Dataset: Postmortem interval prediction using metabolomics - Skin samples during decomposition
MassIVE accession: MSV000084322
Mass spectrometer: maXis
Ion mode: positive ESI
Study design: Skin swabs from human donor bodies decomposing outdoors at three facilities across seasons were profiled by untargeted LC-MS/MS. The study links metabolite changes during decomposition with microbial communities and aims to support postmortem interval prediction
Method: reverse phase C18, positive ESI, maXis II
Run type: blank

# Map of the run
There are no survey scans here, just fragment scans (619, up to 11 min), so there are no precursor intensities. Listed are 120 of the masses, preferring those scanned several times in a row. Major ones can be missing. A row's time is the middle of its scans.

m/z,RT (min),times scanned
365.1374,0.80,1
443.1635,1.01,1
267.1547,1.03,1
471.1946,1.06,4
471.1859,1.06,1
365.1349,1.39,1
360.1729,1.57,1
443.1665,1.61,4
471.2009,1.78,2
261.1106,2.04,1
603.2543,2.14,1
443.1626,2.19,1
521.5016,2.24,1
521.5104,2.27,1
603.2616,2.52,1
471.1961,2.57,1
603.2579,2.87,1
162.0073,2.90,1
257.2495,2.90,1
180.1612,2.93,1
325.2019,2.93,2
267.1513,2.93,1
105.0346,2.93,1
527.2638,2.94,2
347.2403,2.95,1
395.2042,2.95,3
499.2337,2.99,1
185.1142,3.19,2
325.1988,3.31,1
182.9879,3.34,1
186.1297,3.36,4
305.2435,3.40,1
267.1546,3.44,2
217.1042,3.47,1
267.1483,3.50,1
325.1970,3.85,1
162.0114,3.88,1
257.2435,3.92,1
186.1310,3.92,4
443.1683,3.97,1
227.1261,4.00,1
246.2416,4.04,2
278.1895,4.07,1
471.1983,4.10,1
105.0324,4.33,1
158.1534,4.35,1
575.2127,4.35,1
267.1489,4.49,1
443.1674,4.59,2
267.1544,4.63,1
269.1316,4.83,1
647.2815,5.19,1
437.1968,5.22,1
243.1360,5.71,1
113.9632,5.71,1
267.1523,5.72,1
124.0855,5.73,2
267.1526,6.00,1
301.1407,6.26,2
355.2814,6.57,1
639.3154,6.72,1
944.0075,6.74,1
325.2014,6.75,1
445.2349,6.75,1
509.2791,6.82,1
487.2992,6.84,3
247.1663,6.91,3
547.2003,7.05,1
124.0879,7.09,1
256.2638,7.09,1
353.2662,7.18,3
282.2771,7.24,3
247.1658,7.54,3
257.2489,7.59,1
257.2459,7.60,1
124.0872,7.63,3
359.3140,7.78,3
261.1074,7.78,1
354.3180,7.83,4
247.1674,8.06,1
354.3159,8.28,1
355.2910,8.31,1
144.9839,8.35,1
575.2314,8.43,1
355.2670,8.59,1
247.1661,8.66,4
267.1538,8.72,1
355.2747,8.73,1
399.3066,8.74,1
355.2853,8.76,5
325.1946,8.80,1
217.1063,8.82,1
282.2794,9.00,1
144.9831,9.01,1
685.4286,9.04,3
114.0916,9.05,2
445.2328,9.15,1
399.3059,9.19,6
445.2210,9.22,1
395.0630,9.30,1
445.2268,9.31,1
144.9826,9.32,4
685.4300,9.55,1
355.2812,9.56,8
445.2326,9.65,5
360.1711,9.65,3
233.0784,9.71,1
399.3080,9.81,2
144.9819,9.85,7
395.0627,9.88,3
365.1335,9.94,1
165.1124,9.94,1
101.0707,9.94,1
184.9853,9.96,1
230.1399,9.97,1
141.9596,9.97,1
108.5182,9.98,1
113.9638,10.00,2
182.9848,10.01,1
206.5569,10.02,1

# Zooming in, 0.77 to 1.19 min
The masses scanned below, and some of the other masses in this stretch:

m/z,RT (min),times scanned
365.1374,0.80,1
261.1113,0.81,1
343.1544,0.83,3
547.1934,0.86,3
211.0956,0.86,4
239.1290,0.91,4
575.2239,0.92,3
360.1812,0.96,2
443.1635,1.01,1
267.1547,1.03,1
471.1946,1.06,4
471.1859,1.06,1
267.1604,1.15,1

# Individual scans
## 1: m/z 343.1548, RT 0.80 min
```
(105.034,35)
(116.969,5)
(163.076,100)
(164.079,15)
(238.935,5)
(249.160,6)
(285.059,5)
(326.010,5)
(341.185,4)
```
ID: Tentatively Di(propylene glycol) dibenzoate, CC(COCC(C)OC(=O)c1ccccc1)OC(=O)c1ccccc1 (C20H22O5, [M+H]+). This scan alone may not settle the call. (p = 0.62).
Structure candidates for C20H22O5 [M+H]+, most likely first: Di(propylene glycol) dibenzoate, CC(COCC(C)OC(=O)c1ccccc1)OC(=O)c1ccccc1, p=0.62 | 2-(2-benzoyloxypropoxy)propyl benzoate, CC(COC(=O)c1ccccc1)OCC(C)OC(=O)c1ccccc1, p=0.03 | something else, p=0.35
Annotated peaks: 163.076 C10H11O2+ | 105.034 C7H5O+

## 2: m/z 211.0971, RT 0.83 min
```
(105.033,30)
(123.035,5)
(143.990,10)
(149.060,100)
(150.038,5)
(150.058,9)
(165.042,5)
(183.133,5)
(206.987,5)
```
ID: Likely 2-(2-Hydroxyethoxy)ethyl benzoate, O=C(OCCOCCO)c1ccccc1 (C11H14O4, [M+H]+). This scan alone may not settle the call. (p = 0.77).
Structure candidates for C11H14O4 [M+H]+, most likely first: 2-(2-Hydroxyethoxy)ethyl benzoate, O=C(OCCOCCO)c1ccccc1, p=0.77 | something else, p=0.23
Annotated peaks: 149.060 C9H9O2+ | 105.033 C7H5O+ benzoyl

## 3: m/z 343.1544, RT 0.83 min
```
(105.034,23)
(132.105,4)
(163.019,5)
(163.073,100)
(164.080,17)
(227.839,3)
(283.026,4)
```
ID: Tentative composition C20H23O5+. This scan alone may not settle the call. Much of the strong signal is not assigned to this ion.

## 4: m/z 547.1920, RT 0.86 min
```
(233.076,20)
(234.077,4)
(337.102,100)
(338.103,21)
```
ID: Tentative formulas, best first: C26H31N2O11+ 0.17.

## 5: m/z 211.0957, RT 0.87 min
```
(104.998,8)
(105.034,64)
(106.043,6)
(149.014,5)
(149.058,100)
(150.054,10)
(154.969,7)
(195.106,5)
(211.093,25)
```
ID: Likely 2-(2-Hydroxyethoxy)ethyl benzoate, O=C(OCCOCCO)c1ccccc1 (C11H14O4, [M+H]+). (p = 0.81).
Structure candidates for C11H14O4 [M+H]+, most likely first: 2-(2-Hydroxyethoxy)ethyl benzoate, O=C(OCCOCCO)c1ccccc1, p=0.81 | something else, p=0.19
Annotated peaks: 149.058 C9H9O2+ | 105.034 C7H5O+ benzoyl

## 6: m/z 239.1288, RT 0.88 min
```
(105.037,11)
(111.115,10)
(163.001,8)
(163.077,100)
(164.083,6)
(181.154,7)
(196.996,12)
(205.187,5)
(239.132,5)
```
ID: C13H19O4+; most likely C13H18O4 as [M+H]+. No structure assigned. This scan alone may not settle the call. (p = 0.92).
Structure candidates for C13H18O4 [M+H]+, most likely first: 1-(2-hydroxypropoxy)propan-2-yl benzoate, CC(O)COCC(C)OC(=O)c1ccccc1, p=0.17 | 1-(1-hydroxypropan-2-yloxy)propan-2-yl benzoate, CC(CO)OCC(C)OC(=O)c1ccccc1, p=0.08 | 2-(2-hydroxypropoxy)propyl benzoate, CC(O)COC(C)COC(=O)c1ccccc1, p=0.08 | 3-(3-hydroxypropoxy)propyl benzoate, O=C(OCCCOCCCO)c1ccccc1, p=0.05 | 2-(1-hydroxypropan-2-yloxy)propyl benzoate, CC(CO)OC(C)COC(=O)c1ccccc1, p=0.04 | something else, p=0.58
Annotated peaks: 163.077 C10H11O2+

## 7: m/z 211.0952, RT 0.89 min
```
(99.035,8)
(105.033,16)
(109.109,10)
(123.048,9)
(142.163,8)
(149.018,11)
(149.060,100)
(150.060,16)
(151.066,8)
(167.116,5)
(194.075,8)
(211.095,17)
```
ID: Likely 2-(2-Hydroxyethoxy)ethyl benzoate, O=C(OCCOCCO)c1ccccc1 (C11H14O4, [M+H]+). This scan alone may not settle the call. (p = 0.76).
Structure candidates for C11H14O4 [M+H]+, most likely first: 2-(2-Hydroxyethoxy)ethyl benzoate, O=C(OCCOCCO)c1ccccc1, p=0.76 | something else, p=0.24
Annotated peaks: 211.095 precursor | 149.060 C9H9O2+ | 105.033 C7H5O+ benzoyl

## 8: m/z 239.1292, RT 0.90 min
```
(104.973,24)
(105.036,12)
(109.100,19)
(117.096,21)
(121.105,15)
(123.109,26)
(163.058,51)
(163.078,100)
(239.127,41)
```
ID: Ion formula C13H19O4+; adduct and structure open. This scan alone may not settle the call. Much of the strong signal is not assigned to this ion.

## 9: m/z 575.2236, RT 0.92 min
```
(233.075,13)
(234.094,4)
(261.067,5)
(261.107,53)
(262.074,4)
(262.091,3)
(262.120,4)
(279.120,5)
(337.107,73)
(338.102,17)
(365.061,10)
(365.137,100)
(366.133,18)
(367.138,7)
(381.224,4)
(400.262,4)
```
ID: C31H36NaO9+; most likely C31H36O9 as [M+Na]+. No structure assigned. (p = 0.79).
Annotated peaks: 365.061 C18H14NaO7+ | 261.107 C13H18NaO4+

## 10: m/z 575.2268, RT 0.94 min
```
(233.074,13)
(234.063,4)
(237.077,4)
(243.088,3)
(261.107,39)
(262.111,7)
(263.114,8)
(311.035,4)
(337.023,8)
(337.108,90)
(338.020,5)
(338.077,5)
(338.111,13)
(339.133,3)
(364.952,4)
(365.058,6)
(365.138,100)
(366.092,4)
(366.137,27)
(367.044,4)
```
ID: C31H36NaO9+; most likely C31H36O9 as [M+Na]+. No structure assigned. (p = 0.78)

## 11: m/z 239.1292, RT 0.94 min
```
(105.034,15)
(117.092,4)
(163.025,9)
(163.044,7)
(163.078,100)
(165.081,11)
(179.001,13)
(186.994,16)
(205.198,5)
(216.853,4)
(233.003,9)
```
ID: Ion formula C13H19O4+; adduct and structure open. This scan alone may not settle the call. Much of the strong signal is not assigned to this ion.

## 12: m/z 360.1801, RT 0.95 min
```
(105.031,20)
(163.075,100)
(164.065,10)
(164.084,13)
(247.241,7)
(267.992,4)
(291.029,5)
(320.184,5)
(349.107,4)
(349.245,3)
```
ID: Tentatively Di(propylene glycol) dibenzoate, CC(COCC(C)OC(=O)c1ccccc1)OC(=O)c1ccccc1 or a related isomer (C20H22O5, [M+NH4]+). This scan alone may not settle the call. (p = 0.60).
Structure candidates for C20H22O5 [M+NH4]+, most likely first: Di(propylene glycol) dibenzoate, CC(COCC(C)OC(=O)c1ccccc1)OC(=O)c1ccccc1, p=0.26 | 2-(2-benzoyloxypropoxy)propyl benzoate, CC(COC(=O)c1ccccc1)OCC(C)OC(=O)c1ccccc1, p=0.09 | 2-(1-benzoyloxypropan-2-yloxy)propyl benzoate, CC(COC(=O)c1ccccc1)OC(C)COC(=O)c1ccccc1, p=0.08 | 3-(3-benzoyloxypropoxy)propyl benzoate, O=C(OCCCOCCCOC(=O)c1ccccc1)c1ccccc1, p=0.06 | something else, p=0.51
Annotated peaks: 163.075 C10H11O2+

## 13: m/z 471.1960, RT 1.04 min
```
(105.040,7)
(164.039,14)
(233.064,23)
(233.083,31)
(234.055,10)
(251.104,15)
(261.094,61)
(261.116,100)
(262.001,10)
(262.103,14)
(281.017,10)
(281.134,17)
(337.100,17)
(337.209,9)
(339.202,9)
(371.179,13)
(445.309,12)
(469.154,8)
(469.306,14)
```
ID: Tentative composition C24H32NaO8+. This scan alone may not settle the call. Much of the strong signal is not assigned to this ion.

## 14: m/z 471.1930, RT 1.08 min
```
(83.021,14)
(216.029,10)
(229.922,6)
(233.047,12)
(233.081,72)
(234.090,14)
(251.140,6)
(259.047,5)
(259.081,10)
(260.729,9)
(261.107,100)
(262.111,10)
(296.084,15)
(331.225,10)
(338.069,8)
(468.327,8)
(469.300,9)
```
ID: Tentative composition C24H32NaO8+. This scan alone may not settle the call.

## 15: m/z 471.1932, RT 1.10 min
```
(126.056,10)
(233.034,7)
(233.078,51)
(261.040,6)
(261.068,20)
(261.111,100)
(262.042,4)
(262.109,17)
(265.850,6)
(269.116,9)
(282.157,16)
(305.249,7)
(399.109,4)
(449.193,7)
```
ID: Tentative composition C24H32NaO8+. This scan alone may not settle the call. (p = 0.73).
Annotated peaks: 399.109 C19H20NaO8+ | 261.040 C13H9O6+ | 233.078 C11H14NaO4+

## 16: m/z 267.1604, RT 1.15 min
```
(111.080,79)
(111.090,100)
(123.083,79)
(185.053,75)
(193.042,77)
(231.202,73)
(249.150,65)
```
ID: Tentative composition C15H23O4+. The call may need more than this one scan.

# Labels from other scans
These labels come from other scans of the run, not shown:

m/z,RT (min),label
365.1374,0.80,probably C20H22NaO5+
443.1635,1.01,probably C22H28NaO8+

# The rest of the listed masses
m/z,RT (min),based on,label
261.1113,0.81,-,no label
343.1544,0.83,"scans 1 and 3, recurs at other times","tentatively Di(propylene glycol) dibenzoate, C20H22O5 [M+H]+, usually a lab contaminant (perhaps background, or a peak's tail)"
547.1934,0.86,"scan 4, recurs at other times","no label (perhaps background, or a peak's tail)"
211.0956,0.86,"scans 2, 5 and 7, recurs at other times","likely 2-(2-Hydroxyethoxy)ethyl benzoate, C11H14O4 [M+H]+, usually a lab contaminant (perhaps background, or a peak's tail)"
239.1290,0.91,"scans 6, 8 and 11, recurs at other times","probably C13H18O4 [M+H]+ (perhaps background, or a peak's tail)"
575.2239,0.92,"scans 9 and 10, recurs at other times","probably C31H36O9 [M+Na]+ (perhaps background, or a peak's tail)"
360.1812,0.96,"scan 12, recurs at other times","tentatively Di(propylene glycol) dibenzoate or an isomer, C20H22O5 [M+NH4]+, usually a lab contaminant (perhaps background, or a peak's tail)"
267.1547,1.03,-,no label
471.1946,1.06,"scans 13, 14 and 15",tentatively C24H32NaO8+ (the spectrum may be mixed)
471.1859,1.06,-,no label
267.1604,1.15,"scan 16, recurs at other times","tentatively C15H23O4+ (perhaps background, or a peak's tail)"